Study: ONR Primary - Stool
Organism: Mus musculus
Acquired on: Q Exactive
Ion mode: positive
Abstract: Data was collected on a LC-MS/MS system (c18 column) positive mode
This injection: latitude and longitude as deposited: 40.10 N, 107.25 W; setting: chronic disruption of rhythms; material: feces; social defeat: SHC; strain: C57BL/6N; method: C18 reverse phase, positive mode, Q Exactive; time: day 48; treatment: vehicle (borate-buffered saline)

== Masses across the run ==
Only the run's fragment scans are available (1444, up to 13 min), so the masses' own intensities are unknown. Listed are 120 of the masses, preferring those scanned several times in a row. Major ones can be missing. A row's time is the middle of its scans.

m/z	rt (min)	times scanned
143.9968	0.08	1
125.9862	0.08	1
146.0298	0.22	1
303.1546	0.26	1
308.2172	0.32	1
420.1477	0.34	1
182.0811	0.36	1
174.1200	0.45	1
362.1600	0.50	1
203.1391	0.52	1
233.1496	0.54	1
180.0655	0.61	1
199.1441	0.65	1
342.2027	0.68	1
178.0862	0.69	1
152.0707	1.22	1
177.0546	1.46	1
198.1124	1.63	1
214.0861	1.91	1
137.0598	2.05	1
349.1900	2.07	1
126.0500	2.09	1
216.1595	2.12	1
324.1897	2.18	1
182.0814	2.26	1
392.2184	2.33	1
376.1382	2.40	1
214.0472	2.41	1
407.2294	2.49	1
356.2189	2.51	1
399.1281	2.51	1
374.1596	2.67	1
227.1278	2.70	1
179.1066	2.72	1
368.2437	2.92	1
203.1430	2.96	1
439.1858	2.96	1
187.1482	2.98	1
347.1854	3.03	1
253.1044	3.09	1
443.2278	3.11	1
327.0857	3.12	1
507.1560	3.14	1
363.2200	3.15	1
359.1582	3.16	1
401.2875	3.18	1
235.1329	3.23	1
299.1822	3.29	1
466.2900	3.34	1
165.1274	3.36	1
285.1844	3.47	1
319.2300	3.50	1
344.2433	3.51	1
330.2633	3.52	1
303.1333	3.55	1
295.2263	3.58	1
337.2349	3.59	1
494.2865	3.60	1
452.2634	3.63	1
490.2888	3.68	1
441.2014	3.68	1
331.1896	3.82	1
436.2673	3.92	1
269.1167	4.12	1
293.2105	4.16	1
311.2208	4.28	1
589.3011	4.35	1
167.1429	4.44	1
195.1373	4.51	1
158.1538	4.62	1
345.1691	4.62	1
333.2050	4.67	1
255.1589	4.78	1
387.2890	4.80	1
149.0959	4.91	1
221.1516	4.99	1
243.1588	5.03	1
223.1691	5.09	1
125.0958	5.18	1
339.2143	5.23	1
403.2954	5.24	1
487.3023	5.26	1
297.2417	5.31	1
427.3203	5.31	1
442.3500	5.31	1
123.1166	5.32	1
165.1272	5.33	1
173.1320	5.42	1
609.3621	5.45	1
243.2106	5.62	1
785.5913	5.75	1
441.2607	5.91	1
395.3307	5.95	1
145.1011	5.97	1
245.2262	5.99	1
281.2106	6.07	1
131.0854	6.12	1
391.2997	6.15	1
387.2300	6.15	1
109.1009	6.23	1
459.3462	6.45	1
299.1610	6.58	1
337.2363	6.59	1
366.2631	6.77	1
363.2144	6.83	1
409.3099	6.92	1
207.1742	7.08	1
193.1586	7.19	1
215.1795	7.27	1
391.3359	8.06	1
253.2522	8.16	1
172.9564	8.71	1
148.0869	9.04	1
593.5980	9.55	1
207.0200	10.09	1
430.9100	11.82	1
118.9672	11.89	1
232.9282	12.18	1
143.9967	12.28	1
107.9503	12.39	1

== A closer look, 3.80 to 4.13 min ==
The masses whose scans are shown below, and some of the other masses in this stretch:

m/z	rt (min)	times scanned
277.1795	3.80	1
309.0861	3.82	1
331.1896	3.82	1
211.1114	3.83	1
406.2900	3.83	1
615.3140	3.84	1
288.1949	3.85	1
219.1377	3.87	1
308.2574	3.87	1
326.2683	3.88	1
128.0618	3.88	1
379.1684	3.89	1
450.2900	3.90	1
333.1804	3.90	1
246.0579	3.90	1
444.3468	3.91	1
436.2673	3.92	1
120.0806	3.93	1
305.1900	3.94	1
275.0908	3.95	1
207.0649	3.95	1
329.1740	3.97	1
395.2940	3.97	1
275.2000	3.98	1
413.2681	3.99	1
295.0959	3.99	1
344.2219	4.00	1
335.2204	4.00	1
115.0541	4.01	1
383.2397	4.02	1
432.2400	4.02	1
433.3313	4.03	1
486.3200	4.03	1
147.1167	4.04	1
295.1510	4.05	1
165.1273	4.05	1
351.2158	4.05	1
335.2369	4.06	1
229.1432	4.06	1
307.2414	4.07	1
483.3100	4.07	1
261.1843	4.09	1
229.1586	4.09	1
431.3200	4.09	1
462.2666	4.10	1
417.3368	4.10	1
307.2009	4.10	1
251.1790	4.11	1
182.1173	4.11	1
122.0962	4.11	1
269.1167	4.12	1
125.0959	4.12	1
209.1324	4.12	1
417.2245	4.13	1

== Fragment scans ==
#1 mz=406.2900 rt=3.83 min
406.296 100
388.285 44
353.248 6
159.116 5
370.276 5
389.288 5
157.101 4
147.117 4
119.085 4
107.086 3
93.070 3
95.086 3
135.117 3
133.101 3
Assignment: Small ions: 159.116 C12H15+, 157.101 C12H13+, 147.117 C11H15+, 135.117 C10H15+, 133.101 C10H13+, 119.085 C9H11+, 107.086 C8H11+, 95.086 C7H11+, 93.070 C7H9+.

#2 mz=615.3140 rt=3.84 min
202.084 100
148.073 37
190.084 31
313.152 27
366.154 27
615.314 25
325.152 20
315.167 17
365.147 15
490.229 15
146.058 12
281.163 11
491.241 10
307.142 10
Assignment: [M+Na]+ of C33H44N4O6; best candidate, uncertain: Urobilinogen, CCC1=C(C)C(Cc2[nH]c(Cc3[nH]c(CC4NC(=O)C(C)=C4CC)c(C)c3CCC(=O)O)c(CCC(=O)O)c2C)NC1=O. Class: Tetrapyrroles and derivatives.
Chance of each structure for C33H44N4O6 [M+Na]+: Urobilinogen, CCC1=C(C)C(Cc2[nH]c(Cc3[nH]c(CC4NC(=O)C(C)=C4CC)c(C)c3CCC(=O)O)c(CCC(=O)O)c2C)NC1=O 0.64; CCC1=C(C)C(Cc2[nH]c(Cc3[nH]c(CC4NC(=O)C(CC)=C4C)c(C)c3CCC(=O)O)c(CCC(=O)O)c2C)NC1=O 0.04; not listed 0.32
Peak assignments: 146.058 C7H9NNaO+; 148.073 C7H11NNaO+; 190.084 C9H13NNaO2+; 202.084 C10H13NNaO2+; 281.163 C16H22N2NaO+; 307.142 C17H20N2NaO2+; 313.152 C16H22N2NaO3+; 365.147 C19H22N2NaO4+; 615.314 precursor

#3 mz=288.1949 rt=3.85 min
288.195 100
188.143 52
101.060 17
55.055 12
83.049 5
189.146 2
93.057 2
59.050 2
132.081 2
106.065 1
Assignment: Best ion formula, uncertain: C18H26NO2+. This ion alone may not settle the call.
Peak assignments: 55.055 C4H7+; 83.049 C5H7O+; 101.060 C5H9O2+ (C13H17N lost); 188.143 C13H18N+ (C5H8O2 lost); 288.195 precursor

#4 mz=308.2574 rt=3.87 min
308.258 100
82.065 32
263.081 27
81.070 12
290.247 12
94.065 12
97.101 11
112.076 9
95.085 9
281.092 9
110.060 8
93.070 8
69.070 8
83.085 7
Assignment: Best ion formula, uncertain: C19H34NO2+. A better scan would help confirm this.
Chance of each structure for C19H33NO2 [M+H]+: CCC=C(C)C(O)CC(C)C=C1CN2CCCC2C(C)(O)C1 0.12; 3-methyl-4-tridecyl-1H-pyrrole-2-carboxylic acid, CCCCCCCCCCCCCc1c[nH]c(C(=O)O)c1C 0.06; COC(C(C)C(C)C(O)C1=CCC(C)C=C1)C1CCCN1C 0.05; not listed 0.77
Peak assignments: 69.070 C5H9+; 81.070 C6H9+; 82.065 C5H8N+; 83.085 C6H11+; 93.070 C7H9+; 94.065 C6H8N+; 95.085 C7H11+; 97.101 C7H13+; 110.060 C6H8NO+ (C13H26O lost); 112.076 C6H10NO+ (C13H24O lost); 290.247 C19H32NO+ (H2O lost); 308.258 precursor

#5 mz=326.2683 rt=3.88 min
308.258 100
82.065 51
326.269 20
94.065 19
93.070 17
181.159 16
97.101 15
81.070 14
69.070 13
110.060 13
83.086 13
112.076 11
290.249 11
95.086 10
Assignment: Tentatively the lipid SPB 19:3;O3 (C19H35NO3, [M+H]+).
Peak assignments: 69.070 C5H9+; 81.070 C6H9+; 82.065 C5H8N+; 83.086 C6H11+; 93.070 C7H9+; 94.065 C6H8N+; 95.086 C7H11+; 97.101 C7H13+; 110.060 C6H8NO+; 112.076 C6H10NO+; 181.159 C12H21O+ (C7H15NO2 lost); 290.249 C19H32NO+ (2 H2O lost); 308.258 C19H34NO2+ (H2O lost); 326.269 precursor

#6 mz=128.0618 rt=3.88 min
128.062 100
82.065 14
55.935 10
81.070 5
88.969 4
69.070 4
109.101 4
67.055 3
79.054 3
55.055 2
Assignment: Likely inorganic or metal-containing ion. A better scan would help confirm this.

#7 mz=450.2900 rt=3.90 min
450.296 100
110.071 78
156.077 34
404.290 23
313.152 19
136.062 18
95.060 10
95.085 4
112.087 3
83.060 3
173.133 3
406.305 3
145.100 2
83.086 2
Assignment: Small ions: 156.077 C6H10N3O2+, 136.062 C5H6N5+, 110.071 C5H8N3+, 95.060 C5H7N2+. Commonly read as 136.062 (protonated adenine), 110.071 (histidine immonium), though other structures fit.

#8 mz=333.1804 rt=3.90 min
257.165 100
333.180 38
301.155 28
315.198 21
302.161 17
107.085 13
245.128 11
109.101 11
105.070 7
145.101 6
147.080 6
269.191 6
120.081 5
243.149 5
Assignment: C18H25N2O4+; most likely C18H24N2O4 as [M+H]+. No structure assigned.
Peak assignments: 105.070 C8H9+; 107.085 C8H11+; 109.101 C8H13+; 120.081 C8H10N+; 145.101 C11H13+ (C7H12N2O4 lost); 147.080 C10H11O+ (C8H14N2O3 lost); 243.149 C15H19N2O+ (C3H6O3 lost); 245.128 C14H17N2O2+ (C4H8O2 lost); 257.165 C16H21N2O+ (C2H4O3 lost); 301.155 C17H21N2O3+ (CH4O lost); 333.180 precursor

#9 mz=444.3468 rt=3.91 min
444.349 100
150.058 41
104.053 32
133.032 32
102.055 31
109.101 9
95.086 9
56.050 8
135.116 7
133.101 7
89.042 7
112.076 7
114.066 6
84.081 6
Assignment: Best ion formula, uncertain: C28H46NO3+. A better scan would help confirm this.

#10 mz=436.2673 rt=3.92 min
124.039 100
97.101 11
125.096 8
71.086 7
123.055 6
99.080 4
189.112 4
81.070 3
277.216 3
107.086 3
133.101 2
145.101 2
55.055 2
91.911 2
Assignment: Ranked ion formulas (unconfirmed): C24H38NO6+ 0.11. Small ions: 125.096 C8H13O+, 124.039 C6H6NO2+, 123.055 C6H7N2O+, 97.101 C7H13+, 71.086 C5H11+.

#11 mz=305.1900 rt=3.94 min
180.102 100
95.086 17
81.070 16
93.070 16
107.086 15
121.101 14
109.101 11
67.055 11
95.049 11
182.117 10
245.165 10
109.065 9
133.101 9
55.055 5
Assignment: Small ions: 133.101 C10H13+, 121.101 C9H13+, 109.101 C8H13+, 109.065 C7H9O+, 107.086 C8H11+, 95.086 C7H11+, 95.049 C6H7O+, 93.070 C7H9+, 81.070 C6H9+, 67.055 C5H7+, 55.055 C4H7+.

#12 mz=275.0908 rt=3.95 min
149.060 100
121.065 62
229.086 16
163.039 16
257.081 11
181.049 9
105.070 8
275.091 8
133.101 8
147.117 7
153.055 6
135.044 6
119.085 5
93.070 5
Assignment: C15H15O5+; most likely C15H14O5 as [M+H]+. No structure assigned. Class: Stilbenes.
Chance of each structure for C15H14O5 [M+H]+: 6'-Hydroxy-O-desmethylangolensin, CC(C(=O)c1c(O)cc(O)cc1O)c1ccc(O)cc1 0.27; 3'-Hydroxy-O-desmethylangolensin, CC(C(=O)c1ccc(O)c(O)c1O)c1ccc(O)cc1 0.17; 5'-Hydroxy-O-desmethylangolensin, CC(C(=O)c1cc(O)c(O)cc1O)c1ccc(O)cc1 0.14; 2,5-dihydroxy-4-[1-(4-hydroxyphenyl)ethyl]benzoic acid, CC(c1ccc(O)cc1)c1cc(O)c(C(=O)O)cc1O 0.04; not listed 0.38
Peak assignments: 93.070 C7H9+ (C8H6O5 lost); 105.070 C8H9+ (C7H6O5 lost); 119.085 C9H11+ (C6H4O5 lost); 121.065 C8H9O+ (C7H6O4 lost); 135.044 C8H7O2+ (C7H8O3 lost); 149.060 C9H9O2+ (C6H6O3 lost); 153.055 C8H9O3+ (C7H6O2 lost); 163.039 C9H7O3+ (C6H8O2 lost); 181.049 C9H9O4+ (C6H6O lost); 229.086 C14H13O3+ (CH2O2 lost); 257.081 C15H13O4+ (H2O lost); 275.091 precursor

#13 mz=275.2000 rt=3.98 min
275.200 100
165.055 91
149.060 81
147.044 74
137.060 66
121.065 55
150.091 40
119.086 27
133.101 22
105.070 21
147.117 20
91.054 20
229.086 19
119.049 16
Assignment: Composition C18H27O2+; not identified further.
Peak assignments: 91.054 C7H7+ (C11H20O2 lost); 105.070 C8H9+ (C10H18O2 lost); 119.049 C8H7O+ (C10H20O lost); 119.086 C9H11+ (C9H16O2 lost); 121.065 C8H9O+ (C10H18O lost); 133.101 C10H13+ (C8H14O2 lost); 137.060 C8H9O2+ (C10H18 lost); 147.044 C9H7O2+ (C9H20 lost); 147.117 C11H15+ (C7H12O2 lost); 149.060 C9H9O2+ (C9H18 lost); 275.200 precursor

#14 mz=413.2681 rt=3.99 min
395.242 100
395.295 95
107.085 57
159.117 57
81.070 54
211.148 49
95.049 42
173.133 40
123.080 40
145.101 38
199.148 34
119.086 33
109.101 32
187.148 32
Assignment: Best ion formula, uncertain: C26H37O4+.
Peak assignments: 81.070 C6H9+; 95.049 C6H7O+; 107.085 C8H11+; 109.101 C8H13+; 119.086 C9H11+; 123.080 C8H11O+; 145.101 C11H13+; 159.117 C12H15+; 173.133 C13H17+; 187.148 C14H19+; 199.148 C15H19+; 211.148 C16H19+

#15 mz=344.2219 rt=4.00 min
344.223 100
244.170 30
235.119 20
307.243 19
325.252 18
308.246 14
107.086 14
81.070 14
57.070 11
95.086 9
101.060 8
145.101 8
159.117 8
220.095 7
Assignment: Best ion formula, uncertain: C21H30NO3+.
Chance of each structure for C21H29NO3 [M+H]+: CC12CCC3C(CCC45OC4(C)C(=O)C(C#N)CC35C)C1CCC2O 0.10; CC1CC2C3CCC(O)C3(C)CCC2C2(C)CC(C#N)C(=O)C3OC132 0.07; CC1(O)CCC2C3CCC45OC4C(=O)C(C#N)CC5(C)C3CCC21C 0.05; not listed 0.78
Peak assignments: 57.070 C4H9+; 81.070 C6H9+; 95.086 C7H11+; 101.060 C5H9O2+; 107.086 C8H11+; 145.101 C11H13+ (C10H17NO3 lost); 159.117 C12H15+ (C9H15NO3 lost); 235.119 C13H17NO3+•; 244.170 C16H22NO+ (C5H8O2 lost); 344.223 precursor

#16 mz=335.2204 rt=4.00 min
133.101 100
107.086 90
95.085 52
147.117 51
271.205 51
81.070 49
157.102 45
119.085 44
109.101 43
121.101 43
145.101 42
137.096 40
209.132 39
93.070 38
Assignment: C20H31O4+; most likely C20H30O4 as [M+H]+. No structure assigned.
Chance of each structure for C20H30O4 [M+H]+: C=C1CC23C(O)C1CCC2C12CCCC(C)(C)C1C(O)C3(O)OC2 0.06; C=CC1(C)CC(O)C2(CCC3C(C)(C(=O)O)CCCC3(C)C2=O)C1 0.05; not listed 0.89
Peak assignments: 81.070 C6H9+; 93.070 C7H9+; 95.085 C7H11+; 107.086 C8H11+; 109.101 C8H13+; 119.085 C9H11+; 121.101 C9H13+; 133.101 C10H13+; 137.096 C9H13O+ (C11H18O3 lost); 145.101 C11H13+ (C9H18O4 lost); 147.117 C11H15+ (C9H16O4 lost); 157.102 C12H13+ (C8H18O4 lost); 271.205 C19H27O+ (CH2O2 + H2O lost)

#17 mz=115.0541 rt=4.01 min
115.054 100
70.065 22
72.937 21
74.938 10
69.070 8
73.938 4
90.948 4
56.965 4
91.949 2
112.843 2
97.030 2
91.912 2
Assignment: Unknown.

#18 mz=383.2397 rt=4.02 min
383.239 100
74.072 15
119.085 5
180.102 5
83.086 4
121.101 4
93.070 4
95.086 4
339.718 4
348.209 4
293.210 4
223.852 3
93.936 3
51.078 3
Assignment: Ranked ion formulas (unconfirmed): C17H31N6O4+ 0.19. Small ions: 121.101 C9H13+, 119.085 C9H11+, 95.086 C7H11+, 93.070 C7H9+, 83.086 C6H11+, 74.072 C2H8N3+.

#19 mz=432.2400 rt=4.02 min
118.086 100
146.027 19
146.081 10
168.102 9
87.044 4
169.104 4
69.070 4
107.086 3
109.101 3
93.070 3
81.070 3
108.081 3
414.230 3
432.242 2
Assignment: Ranked ion formulas (unconfirmed): C21H38NO6S+ 0.66. The first would be C21H37NO6S as [M+H]+. Assuming C21H38NO6S+: fragments: 168.102 C9H14NO2+, 146.081 C6H12NO3+, 146.027 C5H8NO2S+, 118.086 C5H12NO2+.

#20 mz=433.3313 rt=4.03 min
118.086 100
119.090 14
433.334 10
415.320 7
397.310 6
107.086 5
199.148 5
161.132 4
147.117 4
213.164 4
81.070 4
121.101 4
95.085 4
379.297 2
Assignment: Best ion formula, uncertain: C27H45O4+. Some main peaks are unassigned, so the spectrum may be mixed.

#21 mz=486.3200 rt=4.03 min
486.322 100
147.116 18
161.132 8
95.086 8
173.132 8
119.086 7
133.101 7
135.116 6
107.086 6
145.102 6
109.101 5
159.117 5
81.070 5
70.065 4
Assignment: Best ion formula, uncertain: C29H44NO5+.
Peak assignments: 70.065 C4H8N+; 81.070 C6H9+; 95.086 C7H11+; 107.086 C8H11+; 109.101 C8H13+; 119.086 C9H11+; 133.101 C10H13+; 135.116 C10H15+; 145.102 C11H13+; 147.116 C11H15+; 159.117 C12H15+; 161.132 C12H17+; 173.132 C13H17+; 486.322 precursor

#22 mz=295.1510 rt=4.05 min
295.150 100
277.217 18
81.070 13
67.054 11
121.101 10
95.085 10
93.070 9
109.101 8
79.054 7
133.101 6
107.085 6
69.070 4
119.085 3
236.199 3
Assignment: Best ion formula, uncertain: C14H24NaO5+.
Peak assignments: 67.054 C5H7+; 69.070 C5H9+; 79.054 C6H7+; 81.070 C6H9+; 93.070 C7H9+; 95.085 C7H11+; 107.085 C8H11+ (C6H13NaO5 lost); 109.101 C8H13+ (C6H11NaO5 lost); 119.085 C9H11+; 121.101 C9H13+ (C5H11NaO5 lost); 133.101 C10H13+; 295.150 precursor

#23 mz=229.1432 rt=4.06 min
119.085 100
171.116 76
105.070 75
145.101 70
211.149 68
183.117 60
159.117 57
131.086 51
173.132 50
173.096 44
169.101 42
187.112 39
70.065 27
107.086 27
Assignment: Small ions: 107.086 C8H11+, 70.065 C4H8N+. Commonly read as 70.065 (proline immonium), though other structures fit.

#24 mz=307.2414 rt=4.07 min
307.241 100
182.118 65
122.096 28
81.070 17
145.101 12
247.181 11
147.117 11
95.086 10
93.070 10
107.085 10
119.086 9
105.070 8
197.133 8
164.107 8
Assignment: Best ion formula, uncertain: C23H31+. Possibly formed in the source.
Peak assignments: 81.070 C6H9+; 93.070 C7H9+; 95.086 C7H11+; 105.070 C8H9+; 107.085 C8H11+; 119.086 C9H11+ (C14H20 lost); 145.101 C11H13+ (C12H18 lost); 147.117 C11H15+ (C12H16 lost); 197.133 C15H17+ (C8H14 lost); 307.241 precursor

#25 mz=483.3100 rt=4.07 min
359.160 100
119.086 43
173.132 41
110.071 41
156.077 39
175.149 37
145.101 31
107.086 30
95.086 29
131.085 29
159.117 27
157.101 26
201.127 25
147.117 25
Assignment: Small ions: 173.132 C13H17+, 159.117 C12H15+, 157.101 C12H13+, 156.077 C6H10N3O2+, 147.117 C11H15+, 145.101 C11H13+, 131.085 C10H11+, 119.086 C9H11+, 110.071 C5H8N3+, 107.086 C8H11+, 95.086 C7H11+. Commonly read as 110.071 (histidine immonium), though other structures fit.

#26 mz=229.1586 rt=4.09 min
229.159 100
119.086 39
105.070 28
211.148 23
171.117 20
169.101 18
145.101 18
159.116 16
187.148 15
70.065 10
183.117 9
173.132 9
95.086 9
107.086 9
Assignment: Neutral losses: H2O to 211.148, C2H2O to 187.148, C2H6O to 183.117. Small ions: 173.132 C13H17+, 171.117 C13H15+, 169.101 C13H13+, 159.116 C12H15+, 145.101 C11H13+, 119.086 C9H11+, 107.086 C8H11+, 105.070 C8H9+, 95.086 C7H11+.

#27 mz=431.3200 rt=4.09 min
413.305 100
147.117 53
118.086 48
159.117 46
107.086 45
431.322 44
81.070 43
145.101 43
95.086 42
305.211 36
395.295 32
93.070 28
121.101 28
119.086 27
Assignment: Small ions: 159.117 C12H15+, 147.117 C11H15+, 145.101 C11H13+, 121.101 C9H13+, 119.086 C9H11+, 118.086 C5H12NO2+, 107.086 C8H11+, 95.086 C7H11+, 93.070 C7H9+, 81.070 C6H9+.

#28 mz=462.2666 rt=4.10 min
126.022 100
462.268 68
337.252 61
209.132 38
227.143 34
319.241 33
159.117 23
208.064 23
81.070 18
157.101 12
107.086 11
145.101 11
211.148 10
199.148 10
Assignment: Best ion formula, uncertain: C26H40NO4S+.
Peak assignments: 81.070 C6H9+; 107.086 C8H11+; 126.022 C2H8NO3S+; 145.101 C11H13+; 157.101 C12H13+; 159.117 C12H15+; 199.148 C15H19+; 208.064 C7H14NO4S+; 209.132 C16H17+; 211.148 C16H19+; 227.143 C16H19O+; 319.241 C24H31+; 337.252 C24H33O+ (C2H7NO3S lost); 462.268 precursor

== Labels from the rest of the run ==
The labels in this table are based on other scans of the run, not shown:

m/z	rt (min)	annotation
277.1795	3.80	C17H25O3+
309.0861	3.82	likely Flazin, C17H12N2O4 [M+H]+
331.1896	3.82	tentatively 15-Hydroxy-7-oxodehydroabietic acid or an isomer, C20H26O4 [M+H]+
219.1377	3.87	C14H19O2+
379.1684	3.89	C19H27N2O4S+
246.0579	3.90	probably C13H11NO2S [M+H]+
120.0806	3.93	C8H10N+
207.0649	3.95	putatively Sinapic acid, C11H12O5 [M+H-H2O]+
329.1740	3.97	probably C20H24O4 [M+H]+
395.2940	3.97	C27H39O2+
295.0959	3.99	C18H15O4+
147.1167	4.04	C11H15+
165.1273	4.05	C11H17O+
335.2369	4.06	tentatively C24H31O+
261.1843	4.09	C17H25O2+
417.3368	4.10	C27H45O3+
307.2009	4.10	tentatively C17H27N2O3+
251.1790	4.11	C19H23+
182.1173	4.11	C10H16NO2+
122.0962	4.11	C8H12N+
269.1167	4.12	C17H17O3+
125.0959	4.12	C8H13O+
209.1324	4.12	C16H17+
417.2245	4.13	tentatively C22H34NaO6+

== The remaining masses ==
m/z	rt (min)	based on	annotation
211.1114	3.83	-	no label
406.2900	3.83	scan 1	no label
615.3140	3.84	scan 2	tentatively Urobilinogen, C33H44N4O6 [M+Na]+
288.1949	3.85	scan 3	tentatively C18H26NO2+
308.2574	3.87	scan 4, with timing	probably [M+H-H2O]+ of the molecule that gives 326.2683 (tentatively SPB 19:3;O3)
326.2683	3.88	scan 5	tentatively SPB 19:3;O3, C19H35NO3 [M+H]+
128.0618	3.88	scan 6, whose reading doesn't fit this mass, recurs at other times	no label (perhaps background, or a peak's tail)
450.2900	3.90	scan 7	no label
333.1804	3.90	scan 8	probably C18H24N2O4 [M+H]+
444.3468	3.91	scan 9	tentatively C28H46NO3+
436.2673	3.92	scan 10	no label
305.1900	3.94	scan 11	no label
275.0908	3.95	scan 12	probably C15H14O5 [M+H]+
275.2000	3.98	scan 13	C18H27O2+
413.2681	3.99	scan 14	tentatively C26H37O4+
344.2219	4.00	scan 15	tentatively C21H30NO3+
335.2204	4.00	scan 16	probably C20H30O4 [M+H]+
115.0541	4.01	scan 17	no label
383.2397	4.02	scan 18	no label
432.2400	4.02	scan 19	no label
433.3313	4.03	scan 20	tentatively C27H45O4+ (the spectrum may be mixed)
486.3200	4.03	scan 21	tentatively C29H44NO5+
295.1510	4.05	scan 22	tentatively C14H24NaO5+
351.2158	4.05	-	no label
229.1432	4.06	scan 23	no label
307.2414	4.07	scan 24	tentatively C23H31+
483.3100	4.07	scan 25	no label
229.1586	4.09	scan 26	no label
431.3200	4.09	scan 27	no label
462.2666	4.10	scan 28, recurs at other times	tentatively C26H40NO4S+ (perhaps background, or a peak's tail)

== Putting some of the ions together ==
- At 3.88 min, 2 masses probably come from one molecule, tentatively SPB 19:3;O3 (C19H35NO3): 326.2683 [M+H]+ and 308.2574 [M+H-H2O]+.